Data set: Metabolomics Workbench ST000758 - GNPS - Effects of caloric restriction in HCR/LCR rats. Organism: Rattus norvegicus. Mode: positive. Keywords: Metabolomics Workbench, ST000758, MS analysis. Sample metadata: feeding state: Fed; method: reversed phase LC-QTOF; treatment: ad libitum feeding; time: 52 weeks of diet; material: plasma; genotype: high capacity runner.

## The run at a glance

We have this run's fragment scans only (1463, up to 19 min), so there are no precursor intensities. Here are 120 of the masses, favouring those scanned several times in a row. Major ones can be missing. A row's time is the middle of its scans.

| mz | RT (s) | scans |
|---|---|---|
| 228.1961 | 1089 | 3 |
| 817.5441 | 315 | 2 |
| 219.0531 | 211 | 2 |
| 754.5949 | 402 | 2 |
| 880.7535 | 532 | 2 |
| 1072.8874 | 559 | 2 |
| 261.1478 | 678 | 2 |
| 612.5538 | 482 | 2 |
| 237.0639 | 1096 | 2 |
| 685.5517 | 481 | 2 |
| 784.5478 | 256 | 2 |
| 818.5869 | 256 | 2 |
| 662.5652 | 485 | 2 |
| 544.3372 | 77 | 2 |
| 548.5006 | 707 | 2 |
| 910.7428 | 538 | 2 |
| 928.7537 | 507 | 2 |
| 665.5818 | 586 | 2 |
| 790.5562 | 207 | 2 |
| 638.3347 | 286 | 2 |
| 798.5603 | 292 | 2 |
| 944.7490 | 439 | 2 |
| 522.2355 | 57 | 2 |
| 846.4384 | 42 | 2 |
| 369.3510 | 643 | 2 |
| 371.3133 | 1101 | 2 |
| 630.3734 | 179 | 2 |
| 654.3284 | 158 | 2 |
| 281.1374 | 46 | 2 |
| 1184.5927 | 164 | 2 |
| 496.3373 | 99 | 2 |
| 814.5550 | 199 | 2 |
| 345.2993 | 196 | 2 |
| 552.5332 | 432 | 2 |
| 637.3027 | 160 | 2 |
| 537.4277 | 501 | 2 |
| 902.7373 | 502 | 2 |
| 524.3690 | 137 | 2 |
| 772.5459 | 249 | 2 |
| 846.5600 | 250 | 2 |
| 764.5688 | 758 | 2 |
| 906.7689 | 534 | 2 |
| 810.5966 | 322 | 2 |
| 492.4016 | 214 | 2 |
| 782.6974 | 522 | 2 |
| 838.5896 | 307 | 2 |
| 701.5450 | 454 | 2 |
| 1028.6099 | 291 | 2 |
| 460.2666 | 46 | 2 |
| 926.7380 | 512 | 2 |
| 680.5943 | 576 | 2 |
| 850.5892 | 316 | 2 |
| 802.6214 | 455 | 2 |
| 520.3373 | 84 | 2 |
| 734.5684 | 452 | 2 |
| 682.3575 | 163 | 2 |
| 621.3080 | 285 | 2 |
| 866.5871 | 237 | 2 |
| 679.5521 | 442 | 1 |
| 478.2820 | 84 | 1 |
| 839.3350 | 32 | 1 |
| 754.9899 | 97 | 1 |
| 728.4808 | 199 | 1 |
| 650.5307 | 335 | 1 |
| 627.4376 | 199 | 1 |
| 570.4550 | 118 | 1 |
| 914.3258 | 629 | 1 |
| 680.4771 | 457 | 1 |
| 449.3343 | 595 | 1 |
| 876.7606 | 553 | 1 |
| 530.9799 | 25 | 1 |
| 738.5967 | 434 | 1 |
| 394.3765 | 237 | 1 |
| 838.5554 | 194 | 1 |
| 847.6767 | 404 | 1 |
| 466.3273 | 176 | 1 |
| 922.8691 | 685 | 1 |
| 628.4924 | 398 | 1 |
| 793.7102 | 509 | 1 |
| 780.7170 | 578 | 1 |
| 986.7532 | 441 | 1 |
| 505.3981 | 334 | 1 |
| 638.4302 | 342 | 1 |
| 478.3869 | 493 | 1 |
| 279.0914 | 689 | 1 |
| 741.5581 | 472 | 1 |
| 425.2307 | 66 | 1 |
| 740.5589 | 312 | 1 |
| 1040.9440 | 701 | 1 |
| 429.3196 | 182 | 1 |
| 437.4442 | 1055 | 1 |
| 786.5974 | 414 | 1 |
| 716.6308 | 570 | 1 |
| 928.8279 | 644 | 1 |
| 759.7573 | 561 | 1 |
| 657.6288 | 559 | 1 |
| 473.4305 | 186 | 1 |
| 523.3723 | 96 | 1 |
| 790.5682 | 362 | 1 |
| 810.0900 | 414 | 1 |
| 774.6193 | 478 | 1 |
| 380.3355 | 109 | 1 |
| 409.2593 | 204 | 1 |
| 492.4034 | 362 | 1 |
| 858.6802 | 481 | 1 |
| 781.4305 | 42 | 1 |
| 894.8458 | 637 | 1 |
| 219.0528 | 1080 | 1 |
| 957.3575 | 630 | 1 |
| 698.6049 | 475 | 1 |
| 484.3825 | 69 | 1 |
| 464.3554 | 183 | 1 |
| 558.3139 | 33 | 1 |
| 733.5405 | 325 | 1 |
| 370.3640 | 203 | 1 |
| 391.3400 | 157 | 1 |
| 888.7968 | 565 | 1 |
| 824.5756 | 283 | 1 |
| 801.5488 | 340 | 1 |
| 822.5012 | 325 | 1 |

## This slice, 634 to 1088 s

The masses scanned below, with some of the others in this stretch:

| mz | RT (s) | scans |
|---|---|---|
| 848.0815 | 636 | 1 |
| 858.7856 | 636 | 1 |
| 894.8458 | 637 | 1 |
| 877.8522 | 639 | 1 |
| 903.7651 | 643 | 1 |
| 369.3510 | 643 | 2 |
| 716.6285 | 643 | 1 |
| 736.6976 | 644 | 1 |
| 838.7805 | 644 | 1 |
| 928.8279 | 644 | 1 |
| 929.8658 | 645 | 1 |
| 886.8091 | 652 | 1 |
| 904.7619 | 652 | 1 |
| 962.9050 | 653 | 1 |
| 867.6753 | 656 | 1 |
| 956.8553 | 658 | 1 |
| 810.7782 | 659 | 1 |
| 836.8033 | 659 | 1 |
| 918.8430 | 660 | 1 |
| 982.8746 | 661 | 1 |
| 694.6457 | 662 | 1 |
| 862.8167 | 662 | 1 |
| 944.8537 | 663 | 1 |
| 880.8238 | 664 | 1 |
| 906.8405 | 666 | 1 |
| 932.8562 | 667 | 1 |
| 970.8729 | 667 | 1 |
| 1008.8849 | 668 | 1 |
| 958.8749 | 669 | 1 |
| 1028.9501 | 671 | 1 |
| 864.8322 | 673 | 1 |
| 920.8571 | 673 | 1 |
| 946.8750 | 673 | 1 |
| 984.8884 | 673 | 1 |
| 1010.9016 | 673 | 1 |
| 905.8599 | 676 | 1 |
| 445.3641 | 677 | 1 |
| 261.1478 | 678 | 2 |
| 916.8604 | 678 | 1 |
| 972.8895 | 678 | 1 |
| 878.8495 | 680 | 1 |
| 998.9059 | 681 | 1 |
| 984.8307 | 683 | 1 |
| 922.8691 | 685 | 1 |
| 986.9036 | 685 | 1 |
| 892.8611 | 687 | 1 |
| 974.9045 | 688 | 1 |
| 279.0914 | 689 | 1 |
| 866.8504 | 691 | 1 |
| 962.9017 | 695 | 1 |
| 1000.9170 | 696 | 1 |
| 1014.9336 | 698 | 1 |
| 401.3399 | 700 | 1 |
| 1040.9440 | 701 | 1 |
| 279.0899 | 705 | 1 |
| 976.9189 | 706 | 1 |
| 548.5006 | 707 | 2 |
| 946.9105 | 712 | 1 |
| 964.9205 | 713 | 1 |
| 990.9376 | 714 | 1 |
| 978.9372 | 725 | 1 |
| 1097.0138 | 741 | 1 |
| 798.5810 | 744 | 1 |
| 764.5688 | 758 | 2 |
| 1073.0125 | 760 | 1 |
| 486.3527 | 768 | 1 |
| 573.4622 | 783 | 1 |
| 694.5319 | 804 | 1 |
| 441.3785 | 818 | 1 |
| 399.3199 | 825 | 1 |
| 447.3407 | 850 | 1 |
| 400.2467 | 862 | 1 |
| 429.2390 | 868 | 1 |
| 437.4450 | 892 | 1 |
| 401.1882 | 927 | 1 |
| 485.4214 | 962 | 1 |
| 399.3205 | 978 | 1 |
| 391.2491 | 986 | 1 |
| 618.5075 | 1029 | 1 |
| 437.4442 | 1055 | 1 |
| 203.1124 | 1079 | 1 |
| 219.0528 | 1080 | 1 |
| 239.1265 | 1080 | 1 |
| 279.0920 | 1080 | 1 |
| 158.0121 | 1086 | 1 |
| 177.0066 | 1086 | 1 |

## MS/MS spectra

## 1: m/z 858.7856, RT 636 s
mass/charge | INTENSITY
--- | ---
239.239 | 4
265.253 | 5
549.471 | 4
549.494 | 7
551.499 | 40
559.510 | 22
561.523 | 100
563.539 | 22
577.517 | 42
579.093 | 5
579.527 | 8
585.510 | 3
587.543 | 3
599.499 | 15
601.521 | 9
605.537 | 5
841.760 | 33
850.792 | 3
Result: Ion formula probably C55H104NO5+.
Assigned peaks: m/z 841.760 C55H101O5+; m/z 601.521 C39H69O4+; m/z 577.517 C37H69O4+; m/z 563.539 C37H71O3+; m/z 561.523 C37H69O3+; m/z 559.510 C37H67O3+; m/z 265.253 C18H33O+

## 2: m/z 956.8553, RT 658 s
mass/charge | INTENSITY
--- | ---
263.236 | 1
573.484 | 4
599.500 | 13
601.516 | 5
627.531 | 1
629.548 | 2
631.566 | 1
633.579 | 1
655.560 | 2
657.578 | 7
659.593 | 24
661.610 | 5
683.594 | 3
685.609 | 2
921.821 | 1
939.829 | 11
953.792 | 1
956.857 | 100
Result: The ion is best explained as C61H114NO6+.
Assigned peaks: m/z 956.857 precursor; m/z 685.609 C45H81O4+; m/z 683.594 C45H79O4+; m/z 661.610 C43H81O4+; m/z 657.578 C43H77O4+; m/z 633.579 C41H77O4+; m/z 629.548 C41H73O4+; m/z 601.516 C39H69O4+; m/z 573.484 C37H65O4+

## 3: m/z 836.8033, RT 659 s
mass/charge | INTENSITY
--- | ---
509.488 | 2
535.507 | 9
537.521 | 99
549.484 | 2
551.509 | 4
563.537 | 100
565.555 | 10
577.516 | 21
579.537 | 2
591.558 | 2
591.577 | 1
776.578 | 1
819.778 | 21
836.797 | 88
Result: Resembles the [M+NH4]+ spectrum of TG 51:1 (m/z 864.8015); the precursor differs by -CO. Ion C53H106NO5+, neutral C53H102O5. The formula is firmer than the structure.
Assigned peaks: m/z 579.537 C37H71O4+; m/z 565.555 C37H73O3+; m/z 563.537 C37H71O3+; m/z 537.521 C35H69O3+

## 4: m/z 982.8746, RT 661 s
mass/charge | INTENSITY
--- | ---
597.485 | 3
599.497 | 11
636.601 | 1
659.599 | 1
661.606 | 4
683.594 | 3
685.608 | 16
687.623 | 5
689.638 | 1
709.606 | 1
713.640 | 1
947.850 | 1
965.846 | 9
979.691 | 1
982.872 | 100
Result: The ion is best explained as C63H116NO6+.
Assigned peaks: m/z 982.872 precursor; m/z 947.850 C63H111O5+; m/z 683.594 C45H79O4+; m/z 661.606 C42H79NO4+•; m/z 597.485 C39H65O4+

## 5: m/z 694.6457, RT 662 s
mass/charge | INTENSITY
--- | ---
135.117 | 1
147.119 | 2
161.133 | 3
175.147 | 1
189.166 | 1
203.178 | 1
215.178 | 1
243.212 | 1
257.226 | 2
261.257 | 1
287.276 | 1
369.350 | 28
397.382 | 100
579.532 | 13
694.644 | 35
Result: The ion is C47H84NO2+.
Assigned peaks: m/z 694.644 precursor; m/z 397.382 C29H49+; m/z 369.350 C27H45+

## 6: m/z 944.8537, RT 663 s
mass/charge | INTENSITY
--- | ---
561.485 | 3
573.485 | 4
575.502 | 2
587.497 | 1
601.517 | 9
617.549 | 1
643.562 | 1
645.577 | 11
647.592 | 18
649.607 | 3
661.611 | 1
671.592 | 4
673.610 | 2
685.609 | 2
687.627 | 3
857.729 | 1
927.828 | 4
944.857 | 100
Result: The ion is best explained as C60H114NO6+.
Assigned peaks: m/z 944.857 precursor; m/z 687.627 C45H83O4+; m/z 685.609 C45H81O4+; m/z 673.610 C44H81O4+; m/z 661.611 C43H81O4+; m/z 643.562 C42H75O4+; m/z 617.549 C40H73O4+; m/z 601.517 C39H69O4+; m/z 575.502 C37H67O4+; m/z 573.485 C37H65O4+; m/z 561.485 C36H65O4+

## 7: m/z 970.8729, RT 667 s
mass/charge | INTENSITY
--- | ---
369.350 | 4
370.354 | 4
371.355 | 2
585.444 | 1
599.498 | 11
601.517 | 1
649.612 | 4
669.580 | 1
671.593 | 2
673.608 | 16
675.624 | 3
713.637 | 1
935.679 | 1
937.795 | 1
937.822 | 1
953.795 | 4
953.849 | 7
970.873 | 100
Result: triacylglycerol; TG 59:4; C62H112O6; [M+NH4]+. Only the total of carbons and double bonds is known.
Assigned peaks: m/z 970.873 precursor; m/z 953.849 C62H113O6+; m/z 669.580 C44H77O4+; m/z 649.612 C42H81O4+; m/z 601.517 C39H69O4+; m/z 369.350 C27H45+

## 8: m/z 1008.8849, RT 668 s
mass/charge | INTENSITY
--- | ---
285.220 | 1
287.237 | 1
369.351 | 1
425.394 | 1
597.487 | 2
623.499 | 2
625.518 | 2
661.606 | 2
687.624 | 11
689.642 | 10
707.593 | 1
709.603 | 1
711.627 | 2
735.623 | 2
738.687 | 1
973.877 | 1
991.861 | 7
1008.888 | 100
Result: Formula only (level 4): ion C65H118NO6+; adduct uncertain.
Assigned peaks: m/z 1008.888 precursor; m/z 711.627 C47H83O4+; m/z 689.642 C45H85O4+; m/z 661.606 C42H79NO4+•; m/z 625.518 C41H69O4+; m/z 597.487 C39H65O4+; m/z 369.351 C27H45+; m/z 287.237 C20H31O+; m/z 285.220 C20H29O+

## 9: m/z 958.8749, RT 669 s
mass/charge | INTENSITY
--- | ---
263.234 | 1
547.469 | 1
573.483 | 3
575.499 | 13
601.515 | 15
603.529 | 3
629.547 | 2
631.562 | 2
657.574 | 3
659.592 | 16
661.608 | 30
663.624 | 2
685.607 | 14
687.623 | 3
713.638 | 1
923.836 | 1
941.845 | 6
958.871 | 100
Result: Level 4: C61H116NO6+.
Assigned peaks: m/z 958.871 precursor; m/z 657.574 C42H75NO4+•

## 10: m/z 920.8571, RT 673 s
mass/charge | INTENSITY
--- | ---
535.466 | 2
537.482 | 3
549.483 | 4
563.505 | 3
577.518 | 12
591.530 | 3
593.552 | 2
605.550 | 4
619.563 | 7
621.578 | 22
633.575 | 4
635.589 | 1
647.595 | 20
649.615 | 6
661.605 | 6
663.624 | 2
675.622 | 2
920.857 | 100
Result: Precursor ion composition C58H114NO6+; no structure assigned.
Assigned peaks: m/z 920.857 precursor; m/z 675.622 C43H81NO4+•; m/z 661.605 C42H79NO4+•; m/z 649.615 C42H81O4+; m/z 647.595 C42H79O4+; m/z 633.575 C40H75NO4+•; m/z 619.563 C40H75O4+; m/z 605.550 C39H73O4+; m/z 593.552 C38H73O4+; m/z 577.518 C37H69O4+; m/z 563.505 C36H67O4+

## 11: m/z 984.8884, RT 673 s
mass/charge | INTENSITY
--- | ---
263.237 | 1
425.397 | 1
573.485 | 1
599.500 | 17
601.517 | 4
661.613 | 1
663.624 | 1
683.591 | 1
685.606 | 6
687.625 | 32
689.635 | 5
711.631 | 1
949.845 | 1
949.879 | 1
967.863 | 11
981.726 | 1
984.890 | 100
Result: The ion is C63H118NO6+. Likely class: Glycerolipids.
Assigned peaks: m/z 984.890 precursor; m/z 711.631 C47H83O4+; m/z 689.635 C44H83NO4+•; m/z 687.625 C45H83O4+; m/z 685.606 C44H79NO4+•; m/z 601.517 C39H69O4+; m/z 599.500 C39H67O4+; m/z 573.485 C37H65O4+

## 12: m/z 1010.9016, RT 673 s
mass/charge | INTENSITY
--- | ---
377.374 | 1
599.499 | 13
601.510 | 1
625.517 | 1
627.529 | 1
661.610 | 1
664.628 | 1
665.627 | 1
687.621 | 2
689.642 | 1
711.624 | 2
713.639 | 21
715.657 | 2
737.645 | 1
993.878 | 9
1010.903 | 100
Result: The ion is best explained as C65H120NO6+.
Assigned peaks: m/z 1010.903 precursor; m/z 715.657 C47H87O4+; m/z 689.642 C45H85O4+

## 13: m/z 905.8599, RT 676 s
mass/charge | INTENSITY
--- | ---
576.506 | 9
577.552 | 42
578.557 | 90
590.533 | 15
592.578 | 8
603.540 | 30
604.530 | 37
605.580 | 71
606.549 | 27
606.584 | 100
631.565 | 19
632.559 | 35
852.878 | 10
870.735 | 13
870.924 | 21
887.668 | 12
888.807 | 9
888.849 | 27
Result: The ion is C57H113N2O5+. Another ion of the same compound would help confirm this.

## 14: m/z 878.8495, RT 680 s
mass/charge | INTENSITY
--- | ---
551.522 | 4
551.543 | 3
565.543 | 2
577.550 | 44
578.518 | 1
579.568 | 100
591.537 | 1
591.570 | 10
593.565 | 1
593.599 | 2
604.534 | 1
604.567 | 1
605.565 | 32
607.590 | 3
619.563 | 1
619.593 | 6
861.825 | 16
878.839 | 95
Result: Ion C56H112NO5+, likely [M+NH4]+ of C56H108O5; structure open. Likely class: Glycerolipids.
Assigned peaks: m/z 861.825 C56H109O5+; m/z 591.570 C39H75O3+; m/z 579.568 C38H75O3+

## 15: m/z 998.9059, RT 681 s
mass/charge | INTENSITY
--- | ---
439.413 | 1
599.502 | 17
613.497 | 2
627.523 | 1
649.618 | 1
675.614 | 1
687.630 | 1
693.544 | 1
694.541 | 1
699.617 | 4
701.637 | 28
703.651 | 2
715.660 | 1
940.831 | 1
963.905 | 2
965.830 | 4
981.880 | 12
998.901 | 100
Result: Precursor ion composition C64H120NO6+; no structure assigned.
Assigned peaks: m/z 998.901 precursor; m/z 981.880 C64H117O6+; m/z 701.637 C45H83NO4+•; m/z 699.617 C45H81NO4+•; m/z 687.630 C45H83O4+; m/z 599.502 C39H67O4+; m/z 439.413 C28H55O3+

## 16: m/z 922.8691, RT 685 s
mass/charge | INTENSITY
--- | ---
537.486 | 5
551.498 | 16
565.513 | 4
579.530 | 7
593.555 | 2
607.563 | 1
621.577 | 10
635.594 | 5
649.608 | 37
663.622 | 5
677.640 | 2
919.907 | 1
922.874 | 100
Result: Ion formula probably C58H116NO6+. A better scan would help confirm this.

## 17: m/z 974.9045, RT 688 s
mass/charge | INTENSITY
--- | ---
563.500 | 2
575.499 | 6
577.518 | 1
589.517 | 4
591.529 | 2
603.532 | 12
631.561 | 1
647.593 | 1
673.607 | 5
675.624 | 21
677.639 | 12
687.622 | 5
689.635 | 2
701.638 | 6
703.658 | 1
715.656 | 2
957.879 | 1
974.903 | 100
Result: The ion is best explained as C62H120NO6+.
Assigned peaks: m/z 974.903 precursor; m/z 957.879 C62H117O6+; m/z 715.656 C47H87O4+; m/z 703.658 C46H87O4+; m/z 687.622 C44H81NO4+•; m/z 603.532 C39H71O4+; m/z 589.517 C38H69O4+; m/z 577.518 C37H69O4+

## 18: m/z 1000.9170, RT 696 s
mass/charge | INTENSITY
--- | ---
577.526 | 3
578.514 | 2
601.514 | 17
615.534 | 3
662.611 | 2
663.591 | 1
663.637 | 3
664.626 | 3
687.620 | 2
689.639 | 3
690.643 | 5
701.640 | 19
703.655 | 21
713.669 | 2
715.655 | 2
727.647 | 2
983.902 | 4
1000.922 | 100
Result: Formula only (level 4): ion C64H122NO6+; adduct uncertain.
Assigned peaks: m/z 1000.922 precursor; m/z 983.902 C64H119O6+; m/z 713.669 C44H89O6+; m/z 690.643 C44H84NO4+; m/z 664.626 C42H82NO4+; m/z 663.591 C42H79O5+; m/z 662.611 C42H80NO4+; m/z 615.534 C40H71O4+; m/z 578.514 C36H68NO4+

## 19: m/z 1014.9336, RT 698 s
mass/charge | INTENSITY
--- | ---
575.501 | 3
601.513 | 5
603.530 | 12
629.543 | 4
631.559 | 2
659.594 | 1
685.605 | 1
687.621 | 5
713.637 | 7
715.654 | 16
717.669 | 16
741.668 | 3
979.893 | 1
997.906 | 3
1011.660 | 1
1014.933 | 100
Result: Precursor ion composition C65H124NO6+; no structure assigned.
Assigned peaks: m/z 1014.933 precursor; m/z 741.668 C48H87NO4+•; m/z 717.669 C46H87NO4+•; m/z 713.637 C46H83NO4+•; m/z 687.621 C44H81NO4+•; m/z 659.594 C43H79O4+; m/z 631.559 C40H73NO4+•; m/z 629.543 C40H71NO4+•; m/z 575.501 C37H67O4+

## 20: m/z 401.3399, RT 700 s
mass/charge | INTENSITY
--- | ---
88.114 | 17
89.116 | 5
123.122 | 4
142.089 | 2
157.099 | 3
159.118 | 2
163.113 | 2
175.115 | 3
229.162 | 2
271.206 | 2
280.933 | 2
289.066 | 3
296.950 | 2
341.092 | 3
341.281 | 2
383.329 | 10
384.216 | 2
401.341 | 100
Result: Ion formula probably C27H45O2+. A better scan would help confirm this.

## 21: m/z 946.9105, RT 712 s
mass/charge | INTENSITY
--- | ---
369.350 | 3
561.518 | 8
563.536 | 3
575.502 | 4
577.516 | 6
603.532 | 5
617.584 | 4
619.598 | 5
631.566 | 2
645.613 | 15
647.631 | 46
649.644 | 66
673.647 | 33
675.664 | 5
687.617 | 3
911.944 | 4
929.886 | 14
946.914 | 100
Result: The ion is C61H120NO5+. Likely class: Glycerolipids. A better scan would help confirm this.
Assigned peaks: m/z 946.914 precursor; m/z 929.886 C61H117O5+; m/z 675.664 C45H87O3+; m/z 673.647 C45H85O3+; m/z 647.631 C43H83O3+; m/z 617.584 C41H77O3+; m/z 577.516 C37H69O4+; m/z 369.350 C27H45+

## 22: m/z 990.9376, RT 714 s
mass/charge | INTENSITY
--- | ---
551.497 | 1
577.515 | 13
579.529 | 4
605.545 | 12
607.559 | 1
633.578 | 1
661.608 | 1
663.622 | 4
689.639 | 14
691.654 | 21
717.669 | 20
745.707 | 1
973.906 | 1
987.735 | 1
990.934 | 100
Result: Precursor ion composition C63H124NO6+; no structure assigned.
Assigned peaks: m/z 990.934 precursor; m/z 717.669 C46H87NO4+•; m/z 633.578 C41H77O4+

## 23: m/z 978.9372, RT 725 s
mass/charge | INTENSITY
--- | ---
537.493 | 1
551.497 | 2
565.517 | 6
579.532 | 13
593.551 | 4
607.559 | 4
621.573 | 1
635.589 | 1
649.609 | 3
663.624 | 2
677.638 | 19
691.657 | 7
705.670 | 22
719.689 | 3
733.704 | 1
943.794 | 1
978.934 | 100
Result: Level 4: C62H124NO6+.
Assigned peaks: m/z 978.934 precursor; m/z 719.689 C47H91O4+; m/z 691.657 C45H87O4+; m/z 649.609 C42H81O4+; m/z 593.551 C38H73O4+; m/z 579.532 C37H71O4+; m/z 565.517 C36H69O4+

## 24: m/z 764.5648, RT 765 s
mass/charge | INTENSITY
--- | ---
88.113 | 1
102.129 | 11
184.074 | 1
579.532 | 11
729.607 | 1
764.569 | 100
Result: By mass alone: 102.129 C6H16N+, 88.113 C5H14N+.

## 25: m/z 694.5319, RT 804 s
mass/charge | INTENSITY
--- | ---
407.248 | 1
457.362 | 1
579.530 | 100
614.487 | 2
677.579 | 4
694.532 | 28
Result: Ion formula probably C37H77NO8P+. Another ion of the same compound would help confirm this.

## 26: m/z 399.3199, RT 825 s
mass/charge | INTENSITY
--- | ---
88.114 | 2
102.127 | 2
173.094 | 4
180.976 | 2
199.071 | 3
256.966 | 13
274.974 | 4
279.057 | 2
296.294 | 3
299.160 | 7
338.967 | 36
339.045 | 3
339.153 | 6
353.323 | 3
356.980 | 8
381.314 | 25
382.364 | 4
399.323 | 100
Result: Neutral losses: H2O to 381.314. By mass alone: 102.127 C6H16N+.

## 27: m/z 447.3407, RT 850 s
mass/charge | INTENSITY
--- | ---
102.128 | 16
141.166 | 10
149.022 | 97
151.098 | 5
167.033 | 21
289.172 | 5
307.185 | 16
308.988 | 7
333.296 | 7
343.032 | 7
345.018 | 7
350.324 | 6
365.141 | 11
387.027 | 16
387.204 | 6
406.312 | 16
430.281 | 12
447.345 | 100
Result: The ion is C28H47O4+. A better scan would help confirm this.

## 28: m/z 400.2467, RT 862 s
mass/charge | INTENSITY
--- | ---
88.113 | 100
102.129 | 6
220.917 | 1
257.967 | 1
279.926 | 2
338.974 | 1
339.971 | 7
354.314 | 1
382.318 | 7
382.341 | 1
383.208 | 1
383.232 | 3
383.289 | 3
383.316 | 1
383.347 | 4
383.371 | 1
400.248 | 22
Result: By mass alone: 102.129 C6H16N+, 88.113 C5H14N+. Formula candidates: C24H34NO4+, score 0.49.

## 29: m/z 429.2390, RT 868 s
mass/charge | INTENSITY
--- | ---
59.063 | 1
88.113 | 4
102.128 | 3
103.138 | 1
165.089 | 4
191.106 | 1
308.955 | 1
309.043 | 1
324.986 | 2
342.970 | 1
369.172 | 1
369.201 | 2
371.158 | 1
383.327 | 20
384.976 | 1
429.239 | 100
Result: By mass alone: 102.128 C6H16N+, 88.113 C5H14N+.

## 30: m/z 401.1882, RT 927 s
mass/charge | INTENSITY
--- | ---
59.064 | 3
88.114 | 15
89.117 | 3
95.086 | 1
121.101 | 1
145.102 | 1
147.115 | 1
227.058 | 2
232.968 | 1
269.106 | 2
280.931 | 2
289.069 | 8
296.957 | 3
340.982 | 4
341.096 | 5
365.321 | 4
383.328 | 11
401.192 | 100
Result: By mass alone: 145.102 C11H13+, 95.086 C7H11+.

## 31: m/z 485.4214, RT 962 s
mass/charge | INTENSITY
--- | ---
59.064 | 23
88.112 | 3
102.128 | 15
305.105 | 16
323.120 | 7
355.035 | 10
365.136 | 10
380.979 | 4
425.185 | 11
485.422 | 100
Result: By mass alone: 102.128 C6H16N+, 88.112 C5H14N+.

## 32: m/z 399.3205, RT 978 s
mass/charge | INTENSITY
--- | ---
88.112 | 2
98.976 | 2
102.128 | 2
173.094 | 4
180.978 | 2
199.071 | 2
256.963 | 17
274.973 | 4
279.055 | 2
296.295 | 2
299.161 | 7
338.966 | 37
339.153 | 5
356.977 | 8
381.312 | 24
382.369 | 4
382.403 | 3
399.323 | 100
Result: Neutral losses: H2O to 381.312. By mass alone: 102.128 C6H16N+, 88.112 C5H14N+.

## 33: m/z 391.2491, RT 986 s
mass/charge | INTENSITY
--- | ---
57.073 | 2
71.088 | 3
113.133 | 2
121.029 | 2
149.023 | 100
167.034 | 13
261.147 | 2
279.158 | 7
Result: Formula candidates: C20H39O5S+, score 0.19.

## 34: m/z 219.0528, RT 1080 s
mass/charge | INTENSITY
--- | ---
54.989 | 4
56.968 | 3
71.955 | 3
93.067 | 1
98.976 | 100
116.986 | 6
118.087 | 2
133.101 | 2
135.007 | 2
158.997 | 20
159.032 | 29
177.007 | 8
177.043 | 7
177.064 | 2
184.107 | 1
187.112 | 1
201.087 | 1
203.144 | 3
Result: Likely metal adduct ion.

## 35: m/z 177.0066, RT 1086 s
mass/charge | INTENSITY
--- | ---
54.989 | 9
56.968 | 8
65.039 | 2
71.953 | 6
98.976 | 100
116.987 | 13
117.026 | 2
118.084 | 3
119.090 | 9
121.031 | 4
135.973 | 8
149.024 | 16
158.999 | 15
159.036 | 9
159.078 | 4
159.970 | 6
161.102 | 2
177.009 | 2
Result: Likely metal adduct ion.

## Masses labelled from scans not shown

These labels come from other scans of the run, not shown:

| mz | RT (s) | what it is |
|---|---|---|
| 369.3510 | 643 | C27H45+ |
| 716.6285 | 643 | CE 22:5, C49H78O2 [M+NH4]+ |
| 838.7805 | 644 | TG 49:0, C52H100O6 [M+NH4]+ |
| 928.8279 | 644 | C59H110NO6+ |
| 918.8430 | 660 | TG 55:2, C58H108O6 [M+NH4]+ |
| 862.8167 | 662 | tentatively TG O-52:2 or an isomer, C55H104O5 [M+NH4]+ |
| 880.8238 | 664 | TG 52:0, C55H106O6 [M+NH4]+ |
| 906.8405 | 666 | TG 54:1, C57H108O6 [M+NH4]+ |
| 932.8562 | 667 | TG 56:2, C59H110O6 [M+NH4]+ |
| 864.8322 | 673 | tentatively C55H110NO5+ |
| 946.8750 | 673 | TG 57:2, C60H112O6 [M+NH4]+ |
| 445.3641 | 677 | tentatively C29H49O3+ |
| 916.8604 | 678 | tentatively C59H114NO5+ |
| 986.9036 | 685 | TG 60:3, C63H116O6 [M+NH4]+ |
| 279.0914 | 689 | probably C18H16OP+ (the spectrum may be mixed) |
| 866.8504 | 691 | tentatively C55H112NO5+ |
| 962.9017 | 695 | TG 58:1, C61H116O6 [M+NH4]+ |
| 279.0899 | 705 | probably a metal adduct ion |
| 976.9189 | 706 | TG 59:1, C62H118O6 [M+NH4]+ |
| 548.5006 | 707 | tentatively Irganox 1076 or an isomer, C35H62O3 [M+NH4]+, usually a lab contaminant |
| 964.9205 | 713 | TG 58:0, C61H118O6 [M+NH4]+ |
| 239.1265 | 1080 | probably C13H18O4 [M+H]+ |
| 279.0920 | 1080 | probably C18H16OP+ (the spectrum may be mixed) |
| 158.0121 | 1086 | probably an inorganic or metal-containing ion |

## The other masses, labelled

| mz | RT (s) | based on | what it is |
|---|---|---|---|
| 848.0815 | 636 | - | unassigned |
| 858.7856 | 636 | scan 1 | tentatively C55H104NO5+ |
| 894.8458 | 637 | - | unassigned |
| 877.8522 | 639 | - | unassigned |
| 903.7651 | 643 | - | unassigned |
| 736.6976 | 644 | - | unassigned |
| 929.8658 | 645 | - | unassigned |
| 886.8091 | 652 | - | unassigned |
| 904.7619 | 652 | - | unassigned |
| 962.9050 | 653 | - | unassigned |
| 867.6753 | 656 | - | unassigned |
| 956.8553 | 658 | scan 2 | C61H114NO6+ |
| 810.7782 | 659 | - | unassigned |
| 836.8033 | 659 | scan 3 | probably C53H102O5 [M+NH4]+ |
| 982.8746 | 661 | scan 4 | C63H116NO6+ |
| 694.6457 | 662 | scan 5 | C47H84NO2+ |
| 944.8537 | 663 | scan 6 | C60H114NO6+ |
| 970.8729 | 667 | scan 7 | TG 59:4, C62H112O6 [M+NH4]+ |
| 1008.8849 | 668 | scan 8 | C65H118NO6+ |
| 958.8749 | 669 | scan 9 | C61H116NO6+ |
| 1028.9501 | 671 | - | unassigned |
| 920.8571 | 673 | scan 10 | C58H114NO6+ |
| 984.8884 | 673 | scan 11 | C63H118NO6+ |
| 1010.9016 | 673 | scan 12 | C65H120NO6+ |
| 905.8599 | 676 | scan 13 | probably C57H113N2O5+ |
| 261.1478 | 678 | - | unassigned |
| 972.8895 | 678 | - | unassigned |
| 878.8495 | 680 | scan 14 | probably C56H108O5 [M+NH4]+ |
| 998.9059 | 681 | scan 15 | C64H120NO6+ |
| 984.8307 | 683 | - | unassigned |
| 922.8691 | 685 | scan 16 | tentatively C58H116NO6+ |
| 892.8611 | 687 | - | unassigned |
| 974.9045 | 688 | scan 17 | C62H120NO6+ |
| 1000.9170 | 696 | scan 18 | C64H122NO6+ |
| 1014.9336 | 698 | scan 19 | C65H124NO6+ |
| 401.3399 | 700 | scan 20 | tentatively C27H45O2+ |
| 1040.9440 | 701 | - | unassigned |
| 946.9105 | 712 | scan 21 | probably C61H120NO5+ |
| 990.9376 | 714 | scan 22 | C63H124NO6+ |
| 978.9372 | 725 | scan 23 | C62H124NO6+ |
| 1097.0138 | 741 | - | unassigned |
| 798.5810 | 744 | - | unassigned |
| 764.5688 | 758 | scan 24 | unassigned |
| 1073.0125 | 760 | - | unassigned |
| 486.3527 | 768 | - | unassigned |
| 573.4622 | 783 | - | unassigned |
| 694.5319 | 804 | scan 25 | tentatively C37H77NO8P+ |
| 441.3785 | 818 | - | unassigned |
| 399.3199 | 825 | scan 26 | unassigned |
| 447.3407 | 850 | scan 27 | probably C28H47O4+ |
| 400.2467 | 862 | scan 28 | unassigned |
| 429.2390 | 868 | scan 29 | unassigned |
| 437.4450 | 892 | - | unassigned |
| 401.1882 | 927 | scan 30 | unassigned |
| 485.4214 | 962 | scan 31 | unassigned |
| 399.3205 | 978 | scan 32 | unassigned |
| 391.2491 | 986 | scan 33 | unassigned |
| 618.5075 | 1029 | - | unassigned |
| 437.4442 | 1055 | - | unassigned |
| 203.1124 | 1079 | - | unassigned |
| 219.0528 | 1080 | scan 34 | probably a metal adduct ion |
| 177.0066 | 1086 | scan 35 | probably a metal adduct ion |